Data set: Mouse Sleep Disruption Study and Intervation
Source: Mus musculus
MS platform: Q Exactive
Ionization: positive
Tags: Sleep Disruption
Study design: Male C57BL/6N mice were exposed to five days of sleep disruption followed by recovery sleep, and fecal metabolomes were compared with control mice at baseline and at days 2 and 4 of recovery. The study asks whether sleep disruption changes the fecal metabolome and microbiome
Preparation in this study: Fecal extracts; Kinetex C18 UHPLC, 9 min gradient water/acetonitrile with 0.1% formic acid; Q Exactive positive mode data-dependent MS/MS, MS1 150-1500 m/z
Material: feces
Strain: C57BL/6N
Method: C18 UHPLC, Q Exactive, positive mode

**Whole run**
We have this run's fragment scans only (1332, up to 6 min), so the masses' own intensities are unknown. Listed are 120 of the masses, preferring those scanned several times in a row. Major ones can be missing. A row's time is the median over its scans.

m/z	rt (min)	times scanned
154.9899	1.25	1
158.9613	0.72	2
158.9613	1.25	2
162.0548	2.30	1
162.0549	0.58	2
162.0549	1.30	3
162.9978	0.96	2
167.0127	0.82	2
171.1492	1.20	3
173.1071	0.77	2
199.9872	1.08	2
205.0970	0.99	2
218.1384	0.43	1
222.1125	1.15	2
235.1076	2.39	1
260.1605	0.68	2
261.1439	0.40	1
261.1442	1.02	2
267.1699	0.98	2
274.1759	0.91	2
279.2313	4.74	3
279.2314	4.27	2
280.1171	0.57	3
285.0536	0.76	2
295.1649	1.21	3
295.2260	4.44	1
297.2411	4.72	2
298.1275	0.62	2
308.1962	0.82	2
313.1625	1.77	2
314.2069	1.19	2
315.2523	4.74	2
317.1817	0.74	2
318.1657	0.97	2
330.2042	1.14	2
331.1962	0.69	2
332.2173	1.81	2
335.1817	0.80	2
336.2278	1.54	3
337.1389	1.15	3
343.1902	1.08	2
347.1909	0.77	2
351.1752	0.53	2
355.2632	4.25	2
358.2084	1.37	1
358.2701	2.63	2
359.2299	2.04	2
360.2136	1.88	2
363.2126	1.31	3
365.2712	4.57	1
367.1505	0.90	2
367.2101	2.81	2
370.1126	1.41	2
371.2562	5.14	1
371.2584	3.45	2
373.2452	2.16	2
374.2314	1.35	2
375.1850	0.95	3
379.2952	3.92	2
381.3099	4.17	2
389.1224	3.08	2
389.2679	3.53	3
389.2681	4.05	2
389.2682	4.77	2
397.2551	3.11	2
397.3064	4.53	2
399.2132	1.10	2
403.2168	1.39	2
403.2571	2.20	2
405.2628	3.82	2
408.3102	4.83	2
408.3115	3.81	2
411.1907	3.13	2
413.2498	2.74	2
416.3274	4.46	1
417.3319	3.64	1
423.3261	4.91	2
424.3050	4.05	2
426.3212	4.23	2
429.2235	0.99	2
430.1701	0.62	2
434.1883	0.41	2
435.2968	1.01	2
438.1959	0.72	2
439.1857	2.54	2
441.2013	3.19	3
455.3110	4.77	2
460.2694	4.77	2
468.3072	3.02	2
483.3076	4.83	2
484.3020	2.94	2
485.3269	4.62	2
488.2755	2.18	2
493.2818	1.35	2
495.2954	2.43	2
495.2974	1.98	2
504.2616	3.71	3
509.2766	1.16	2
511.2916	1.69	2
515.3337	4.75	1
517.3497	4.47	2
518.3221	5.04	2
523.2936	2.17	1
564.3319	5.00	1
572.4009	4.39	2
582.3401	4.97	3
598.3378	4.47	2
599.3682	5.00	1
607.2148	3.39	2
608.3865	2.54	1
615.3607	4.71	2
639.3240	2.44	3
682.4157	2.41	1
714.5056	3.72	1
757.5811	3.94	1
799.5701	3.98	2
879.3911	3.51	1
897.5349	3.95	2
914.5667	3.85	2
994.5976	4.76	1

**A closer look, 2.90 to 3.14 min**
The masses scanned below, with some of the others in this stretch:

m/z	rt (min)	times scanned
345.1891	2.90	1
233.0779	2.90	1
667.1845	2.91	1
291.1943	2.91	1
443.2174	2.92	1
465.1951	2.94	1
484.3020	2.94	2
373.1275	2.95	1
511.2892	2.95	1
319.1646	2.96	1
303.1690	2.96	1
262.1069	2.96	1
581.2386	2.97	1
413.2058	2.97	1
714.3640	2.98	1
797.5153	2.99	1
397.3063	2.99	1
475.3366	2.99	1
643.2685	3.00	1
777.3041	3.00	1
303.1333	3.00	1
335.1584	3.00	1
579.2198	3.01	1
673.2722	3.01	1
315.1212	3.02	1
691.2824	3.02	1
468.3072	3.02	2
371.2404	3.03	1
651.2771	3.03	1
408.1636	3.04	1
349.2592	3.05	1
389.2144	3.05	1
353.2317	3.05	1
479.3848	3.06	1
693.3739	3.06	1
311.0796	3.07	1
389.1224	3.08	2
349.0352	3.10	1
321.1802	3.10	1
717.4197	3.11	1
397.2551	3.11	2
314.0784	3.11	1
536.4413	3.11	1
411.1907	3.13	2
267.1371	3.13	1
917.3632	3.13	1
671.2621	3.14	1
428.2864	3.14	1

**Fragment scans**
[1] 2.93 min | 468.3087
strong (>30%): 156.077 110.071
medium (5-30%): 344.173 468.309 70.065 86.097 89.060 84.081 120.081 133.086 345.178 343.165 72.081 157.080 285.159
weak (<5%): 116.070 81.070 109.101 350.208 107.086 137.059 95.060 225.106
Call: Ion formula probably C24H42N3O6+. A better scan would help confirm this. Confidence 0.63.
Assigned peaks: 70.065 C4H8N+; 72.081 C4H10N+; 81.070 C6H9+; 84.081 C5H10N+; 86.097 C5H12N+; 109.101 C8H13+; 110.071 C5H8N3+; 116.070 C5H10NO2+; 120.081 C8H10N+; 156.077 C6H10N3O2+; 468.309 C24H42N3O6+ precursor

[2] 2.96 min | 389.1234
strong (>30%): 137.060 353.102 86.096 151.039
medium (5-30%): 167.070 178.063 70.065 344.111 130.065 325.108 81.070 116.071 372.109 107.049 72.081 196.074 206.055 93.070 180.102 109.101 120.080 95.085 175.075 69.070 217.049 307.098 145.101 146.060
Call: Ranked ion formulas (unconfirmed): C21H17N4O4+, score 0.13. Losses from the precursor: 2 H2O to 353.102, CH2O2 + H2O to 325.108. Small ions: 145.101 C11H13+, 130.065 C9H8N+, 120.080 C8H10N+, 116.071 C5H10NO2+, 109.101 C8H13+, 95.085 C7H11+, 93.070 C7H9+, 86.096 C5H12N+, 81.070 C6H9+, 72.081 C4H10N+, 70.065 C4H8N+, 69.070 C5H9+. Commonly read as 130.065 (indole methylene), 86.096 (leucine or isoleucine immonium), 70.065 (proline immonium), though other structures fit.

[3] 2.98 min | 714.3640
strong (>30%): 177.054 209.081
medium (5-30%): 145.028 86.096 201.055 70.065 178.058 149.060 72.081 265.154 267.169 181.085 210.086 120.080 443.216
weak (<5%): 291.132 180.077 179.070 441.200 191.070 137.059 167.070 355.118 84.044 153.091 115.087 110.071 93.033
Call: Small ions: 120.080 C8H10N+, 86.096 C5H12N+, 72.081 C4H10N+, 70.065 C4H8N+. Commonly read as 86.096 (leucine or isoleucine immonium), though other structures fit.

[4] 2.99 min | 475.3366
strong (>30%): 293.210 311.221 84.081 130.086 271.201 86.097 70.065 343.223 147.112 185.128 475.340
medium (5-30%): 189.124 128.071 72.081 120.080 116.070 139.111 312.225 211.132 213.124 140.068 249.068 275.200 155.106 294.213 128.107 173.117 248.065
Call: Ion formula probably C24H47N2O7+. Confidence 0.59.
Assigned peaks: 70.065 C4H8N+; 72.081 C4H10N+; 84.081 C5H10N+; 86.097 C5H12N+; 116.070 C5H10NO2+; 120.080 C8H10N+; 128.071 C6H10NO2+; 128.107 C7H14NO+; 130.086 C6H12NO2+; 139.111 C9H15O+; 147.112 C6H15N2O2+; 155.106 C9H15O2+; 173.117 C9H17O3+; 185.128 C9H17N2O2+; 189.124 C8H17N2O3+; 211.132 C12H19O3+; 213.124 C10H17N2O3+; 271.201 C14H27N2O3+; 311.221 C18H31O4+; 343.223 C17H31N2O5+; 475.340 C24H47N2O7+ precursor

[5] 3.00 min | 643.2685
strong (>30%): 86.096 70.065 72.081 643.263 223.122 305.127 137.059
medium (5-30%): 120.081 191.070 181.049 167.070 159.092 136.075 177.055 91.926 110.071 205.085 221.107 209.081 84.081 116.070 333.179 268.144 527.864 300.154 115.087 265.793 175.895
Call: Small ions: 159.092 C10H11N2+, 120.081 C8H10N+, 116.070 C5H10NO2+, 115.087 C5H11N2O+, 86.096 C5H12N+, 84.081 C5H10N+, 72.081 C4H10N+, 70.065 C4H8N+. Commonly read as 159.092 (tryptophan immonium), 120.081 (phenylalanine immonium), 86.096 (leucine or isoleucine immonium), though other structures fit.

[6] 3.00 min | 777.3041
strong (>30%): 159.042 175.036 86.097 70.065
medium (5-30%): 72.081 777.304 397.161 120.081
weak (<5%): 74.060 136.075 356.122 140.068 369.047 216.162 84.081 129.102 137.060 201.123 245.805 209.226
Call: Small ions: 120.081 C8H10N+, 86.097 C5H12N+, 72.081 C4H10N+, 70.065 C4H8N+. Commonly read as 86.097 (leucine or isoleucine immonium), 70.065 (proline immonium), though other structures fit.

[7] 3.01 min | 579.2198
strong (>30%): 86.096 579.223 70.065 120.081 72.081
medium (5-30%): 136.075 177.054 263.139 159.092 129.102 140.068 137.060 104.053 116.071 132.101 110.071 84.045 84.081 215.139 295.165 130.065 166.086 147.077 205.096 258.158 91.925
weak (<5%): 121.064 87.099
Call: Small ions: 130.065 C9H8N+, 120.081 C8H10N+, 116.071 C5H10NO2+, 86.096 C5H12N+, 84.081 C5H10N+, 84.045 C4H6NO+, 72.081 C4H10N+, 70.065 C4H8N+. Commonly read as 120.081 (phenylalanine immonium), 86.096 (leucine or isoleucine immonium), 70.065 (proline immonium), though other structures fit.

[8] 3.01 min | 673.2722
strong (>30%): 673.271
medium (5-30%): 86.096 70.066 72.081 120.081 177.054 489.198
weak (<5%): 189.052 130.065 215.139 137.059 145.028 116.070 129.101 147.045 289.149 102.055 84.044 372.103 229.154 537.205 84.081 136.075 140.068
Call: Small ions: 130.065 C9H8N+, 120.081 C8H10N+, 116.070 C5H10NO2+, 102.055 C4H8NO2+, 86.096 C5H12N+, 84.081 C5H10N+, 84.044 C4H6NO+, 72.081 C4H10N+, 70.066 C4H8N+. Commonly read as 120.081 (phenylalanine immonium), 86.096 (leucine or isoleucine immonium), 70.066 (proline immonium), though other structures fit.

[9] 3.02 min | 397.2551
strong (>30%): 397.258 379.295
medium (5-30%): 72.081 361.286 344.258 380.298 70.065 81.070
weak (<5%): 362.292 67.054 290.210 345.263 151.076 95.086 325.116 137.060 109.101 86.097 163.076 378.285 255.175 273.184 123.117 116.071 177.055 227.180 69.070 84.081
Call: Small ions: 123.117 C9H15+, 116.071 C5H10NO2+, 109.101 C8H13+, 95.086 C7H11+, 86.097 C5H12N+, 84.081 C5H10N+, 81.070 C6H9+, 72.081 C4H10N+, 70.065 C4H8N+, 69.070 C5H9+, 67.054 C5H7+. Commonly read as 70.065 (proline immonium), though other structures fit.

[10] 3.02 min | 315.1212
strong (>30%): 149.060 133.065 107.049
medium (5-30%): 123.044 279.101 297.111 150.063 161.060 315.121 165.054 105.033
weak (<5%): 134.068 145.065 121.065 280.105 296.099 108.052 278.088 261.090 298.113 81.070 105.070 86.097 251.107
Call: Ion C18H19O5+, likely [M+H]+ of C18H18O5; structure open. Confidence 0.98. Likely class: Furanoid lignans.
Ranked candidates for C18H18O5 [M+H]+: 4-Hydroxyenterolactone, O=C1OCC(Cc2cccc(O)c2)C1Cc1ccc(O)c(O)c1 (23%); 4'-Hydroxyenterolactone, O=C1OCC(Cc2ccc(O)c(O)c2)C1Cc1cccc(O)c1 (20%); 5-Hydroxyenterolactone, O=C1OCC(Cc2cccc(O)c2)C1Cc1cc(O)cc(O)c1 (6%); 2'-Hydroxyenterolactone, O=C1OCC(Cc2cccc(O)c2O)C1Cc1cccc(O)c1 (5%); other (46%)
Assigned peaks: 105.033 C7H5O+; 107.049 C7H7O+; 121.065 C8H9O+; 123.044 C7H7O2+; 133.065 C9H9O+; 145.065 C10H9O+; 149.060 C9H9O2+; 161.060 C10H9O2+; 165.054 C9H9O3+; 279.101 C18H15O3+ (loss of 2 H2O); 297.111 C18H17O4+ (loss of H2O); 315.121 C18H19O5+ precursor

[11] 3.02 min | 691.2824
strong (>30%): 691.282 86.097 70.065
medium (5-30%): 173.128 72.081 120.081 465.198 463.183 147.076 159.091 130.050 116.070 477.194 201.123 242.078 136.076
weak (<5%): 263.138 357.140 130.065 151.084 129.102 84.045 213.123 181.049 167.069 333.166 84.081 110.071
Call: Ion formula probably C35H44N2NaO11+. Another ion of the same compound would help confirm this. Confidence 0.75.
Assigned peaks: 70.065 C4H8N+; 72.081 C4H10N+; 84.045 C4H6NO+; 84.081 C5H10N+; 86.097 C5H12N+; 116.070 C5H10NO2+; 120.081 C8H10N+; 129.102 C6H13N2O+; 130.050 C5H8NO3+; 130.065 C9H8N+; 136.076 C8H10NO+; 147.076 C5H11N2O3+; 151.084 C6H12N2NaO+; 159.091 C10H11N2+; 167.069 C9H11O3+; 173.128 C8H17N2O2+; 181.049 C9H9O4+; 201.123 C9H17N2O3+; 213.123 C10H17N2O3+; 242.078 C12H13NNaO3+; 263.138 C14H19N2O3+; 463.183 C24H28N2NaO6+; 465.198 C24H30N2NaO6+; 477.194 C28H29O7+; 691.282 C35H44N2NaO11+ precursor

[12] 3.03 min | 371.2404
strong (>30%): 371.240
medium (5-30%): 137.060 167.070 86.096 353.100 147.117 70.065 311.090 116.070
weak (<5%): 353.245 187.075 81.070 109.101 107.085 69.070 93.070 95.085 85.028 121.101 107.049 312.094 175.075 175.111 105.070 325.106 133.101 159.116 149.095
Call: Small ions: 159.116 C12H15+, 147.117 C11H15+, 133.101 C10H13+, 121.101 C9H13+, 116.070 C5H10NO2+, 109.101 C8H13+, 107.085 C8H11+, 105.070 C8H9+, 95.085 C7H11+, 93.070 C7H9+, 86.096 C5H12N+, 85.028 C4H5O2+, 81.070 C6H9+, 70.065 C4H8N+, 69.070 C5H9+. Commonly read as 86.096 (leucine or isoleucine immonium), 70.065 (proline immonium), though other structures fit.

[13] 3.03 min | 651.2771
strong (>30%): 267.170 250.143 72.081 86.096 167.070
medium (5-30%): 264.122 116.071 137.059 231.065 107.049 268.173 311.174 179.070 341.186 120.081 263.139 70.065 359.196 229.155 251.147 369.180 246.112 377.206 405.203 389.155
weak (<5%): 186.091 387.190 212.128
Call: Small ions: 120.081 C8H10N+, 116.071 C5H10NO2+, 86.096 C5H12N+, 72.081 C4H10N+, 70.065 C4H8N+. Commonly read as 86.096 (leucine or isoleucine immonium), though other structures fit.

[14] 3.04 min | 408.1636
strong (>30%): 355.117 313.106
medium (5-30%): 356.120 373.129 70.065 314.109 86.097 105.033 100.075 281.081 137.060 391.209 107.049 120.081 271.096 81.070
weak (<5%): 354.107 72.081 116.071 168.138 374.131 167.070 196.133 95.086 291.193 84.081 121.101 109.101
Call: Ion C20H26NO8+, likely [M+NH4]+ of C20H22O8; structure open. Confidence 0.71.
Ranked candidates for C20H22O8 [M+NH4]+: COc1cc(CCC(=O)O)cc(-c2cc(CCC(=O)O)cc(OC)c2O)c1O (43%); COc1ccc(-c2c(C(=O)O)cc(OC)c(OC)c2OC)c(CCC(=O)O)c1 (5%); other (52%)
Assigned peaks: 81.070 C6H9+; 105.033 C7H5O+; 107.049 C7H7O+; 137.060 C8H9O2+; 271.096 C16H15O4+; 281.081 C17H13O4+; 313.106 C18H17O5+; 355.117 C20H19O6+ (loss of 2 H2O + NH3); 373.129 C20H21O7+ (loss of H2O + NH3)

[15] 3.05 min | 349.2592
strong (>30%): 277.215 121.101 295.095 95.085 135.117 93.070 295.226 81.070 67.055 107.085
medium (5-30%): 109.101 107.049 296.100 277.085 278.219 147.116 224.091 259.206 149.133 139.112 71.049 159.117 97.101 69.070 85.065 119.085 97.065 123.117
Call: Small ions: 159.117 C12H15+, 149.133 C11H17+, 147.116 C11H15+, 135.117 C10H15+, 123.117 C9H15+, 121.101 C9H13+, 119.085 C9H11+, 109.101 C8H13+, 107.085 C8H11+, 107.049 C7H7O+, 97.101 C7H13+, 95.085 C7H11+, 93.070 C7H9+, 81.070 C6H9+, 69.070 C5H9+, 67.055 C5H7+.

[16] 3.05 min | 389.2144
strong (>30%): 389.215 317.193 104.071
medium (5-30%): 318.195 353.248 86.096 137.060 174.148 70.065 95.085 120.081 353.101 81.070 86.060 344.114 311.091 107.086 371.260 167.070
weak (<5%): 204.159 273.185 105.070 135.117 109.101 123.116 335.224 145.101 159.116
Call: Small ions: 159.116 C12H15+, 145.101 C11H13+, 135.117 C10H15+, 123.116 C9H15+, 120.081 C8H10N+, 109.101 C8H13+, 107.086 C8H11+, 105.070 C8H9+, 104.071 C4H10NO2+, 95.085 C7H11+, 86.096 C5H12N+, 86.060 C4H8NO+, 81.070 C6H9+, 70.065 C4H8N+. Commonly read as 86.096 (leucine or isoleucine immonium), though other structures fit.

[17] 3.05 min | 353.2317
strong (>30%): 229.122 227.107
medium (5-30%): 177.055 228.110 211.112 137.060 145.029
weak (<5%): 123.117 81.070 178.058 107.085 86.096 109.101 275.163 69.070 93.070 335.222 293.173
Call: The ion is C20H33O5+. A better scan would help confirm this. Much of the strong signal is not assigned to this ion.

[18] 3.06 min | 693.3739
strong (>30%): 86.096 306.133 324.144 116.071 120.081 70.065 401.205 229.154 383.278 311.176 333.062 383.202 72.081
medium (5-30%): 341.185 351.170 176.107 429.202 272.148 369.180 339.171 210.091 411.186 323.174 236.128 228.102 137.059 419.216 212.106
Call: Ion formula probably C40H49N6O5+. Confidence 0.53.
Assigned peaks: 70.065 C4H8N+; 72.081 C4H10N+; 86.096 C5H12N+; 116.071 C5H10NO2+; 120.081 C8H10N+; 137.059 C8H9O2+; 176.107 C11H14NO+; 210.091 C14H12NO+; 212.106 C14H14NO+; 228.102 C14H14NO2+; 229.154 C11H21N2O3+; 236.128 C13H18NO3+; 272.148 C13H22NO5+; 311.176 C19H23N2O2+; 323.174 C20H23N2O2+; 324.144 C17H18N5O2+; 333.062 C17H9N4O4+; 339.171 C20H23N2O3+; 341.185 C20H25N2O3+; 351.170 C21H23N2O3+; 401.205 C22H29N2O5+; 411.186 C30H23N2+; 429.202 C24H25N6O2+

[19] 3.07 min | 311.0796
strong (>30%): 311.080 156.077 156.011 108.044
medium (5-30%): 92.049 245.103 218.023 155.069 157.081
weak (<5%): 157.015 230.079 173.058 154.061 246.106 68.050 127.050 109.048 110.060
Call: C12H14N4O4S, seen as [M+H]+. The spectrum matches Sulfadimethoxine, Nc1ccc(S(=O)(=O)Nc2cc(OC)nc(OC)n2)cc1 (MSI level 2). Ambiguous: Sulfadoxine (COc1ncnc(NS(=O)(=O)c2ccc(N)cc2)c1OC) fits too.
Assigned peaks: 92.049 C6H6N+; 108.044 C6H6NO+; 110.060 C6H8NO+; 127.050 C5H7N2O2+; 154.061 C6H8N3O2+; 156.011 C6H6NO2S+; 156.077 C6H10N3O2+; 218.023 C6H8N3O4S+ (loss of C6H7N); 245.103 C12H13N4O2+ (loss of H2O2S); 311.080 C12H15N4O4S+ precursor

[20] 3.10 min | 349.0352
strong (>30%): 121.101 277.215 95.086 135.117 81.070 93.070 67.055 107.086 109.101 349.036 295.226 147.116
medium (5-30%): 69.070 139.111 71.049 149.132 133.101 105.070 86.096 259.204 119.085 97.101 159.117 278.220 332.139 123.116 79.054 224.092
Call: Comes out with scan 19, and together they fit one molecule, C12H14N4O4S, as [M+H]+ there and [M+K]+ here. From this scan alone: Small ions: 147.116 C11H15+, 135.117 C10H15+, 133.101 C10H13+, 123.116 C9H15+, 121.101 C9H13+, 119.085 C9H11+, 109.101 C8H13+, 107.086 C8H11+, 105.070 C8H9+, 97.101 C7H13+, 95.086 C7H11+, 93.070 C7H9+, 86.096 C5H12N+, 81.070 C6H9+, 79.054 C6H7+, 71.049 C4H7O+, 69.070 C5H9+, 67.055 C5H7+. Commonly read as 86.096 (leucine or isoleucine immonium), though other structures fit.

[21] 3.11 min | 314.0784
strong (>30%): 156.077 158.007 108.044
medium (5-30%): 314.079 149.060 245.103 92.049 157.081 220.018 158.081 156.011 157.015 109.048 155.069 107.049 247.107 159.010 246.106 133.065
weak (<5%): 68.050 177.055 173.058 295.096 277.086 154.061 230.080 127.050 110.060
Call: Small ions: 158.081 C7H12NO3+, 92.049 C6H6N+.

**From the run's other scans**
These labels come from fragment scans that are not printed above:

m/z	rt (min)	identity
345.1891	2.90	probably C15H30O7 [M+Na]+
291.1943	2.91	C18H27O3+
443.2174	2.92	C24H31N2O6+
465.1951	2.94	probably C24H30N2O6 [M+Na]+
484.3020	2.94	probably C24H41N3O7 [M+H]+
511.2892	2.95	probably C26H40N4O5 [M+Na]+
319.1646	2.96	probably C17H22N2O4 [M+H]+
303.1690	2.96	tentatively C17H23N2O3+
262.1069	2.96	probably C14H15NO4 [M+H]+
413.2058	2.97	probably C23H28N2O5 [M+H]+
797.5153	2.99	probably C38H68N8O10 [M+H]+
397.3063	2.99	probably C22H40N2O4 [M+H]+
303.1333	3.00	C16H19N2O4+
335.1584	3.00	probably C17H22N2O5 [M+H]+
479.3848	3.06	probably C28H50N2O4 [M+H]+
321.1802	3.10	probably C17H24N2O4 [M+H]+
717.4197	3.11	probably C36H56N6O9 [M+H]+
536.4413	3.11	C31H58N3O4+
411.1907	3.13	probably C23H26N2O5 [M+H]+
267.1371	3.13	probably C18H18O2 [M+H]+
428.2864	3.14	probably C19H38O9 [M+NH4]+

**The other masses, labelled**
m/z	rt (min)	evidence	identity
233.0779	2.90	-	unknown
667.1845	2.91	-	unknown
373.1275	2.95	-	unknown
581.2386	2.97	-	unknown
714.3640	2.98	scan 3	unknown
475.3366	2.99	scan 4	tentatively C24H47N2O7+
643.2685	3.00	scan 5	unknown
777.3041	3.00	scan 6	unknown
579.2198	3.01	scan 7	unknown
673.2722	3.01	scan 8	unknown
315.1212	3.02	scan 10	probably C18H18O5 [M+H]+
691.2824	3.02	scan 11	tentatively C35H44N2NaO11+
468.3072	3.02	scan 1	tentatively C24H42N3O6+
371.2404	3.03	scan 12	unknown
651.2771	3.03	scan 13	unknown
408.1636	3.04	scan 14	probably C20H22O8 [M+NH4]+
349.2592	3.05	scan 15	unknown
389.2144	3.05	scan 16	unknown
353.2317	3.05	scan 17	probably C20H33O5+ (the spectrum may be mixed)
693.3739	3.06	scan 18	tentatively C40H49N6O5+
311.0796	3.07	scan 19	putatively Sulfadimethoxine or an isomer, C12H14N4O4S [M+H]+, often an added standard
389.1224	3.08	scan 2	unknown
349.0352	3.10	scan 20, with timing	probably [M+K]+ of the molecule that gives 311.0796 (putatively Sulfadimethoxine or an isomer), often an added standard
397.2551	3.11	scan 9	unknown
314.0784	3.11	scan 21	unknown
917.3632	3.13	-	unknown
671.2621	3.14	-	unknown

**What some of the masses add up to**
- At 3.07 min, 2 masses probably come from one molecule, putatively Sulfadimethoxine or an isomer (C12H14N4O4S), often an added standard: 311.0796 [M+H]+ and 349.0352 [M+K]+.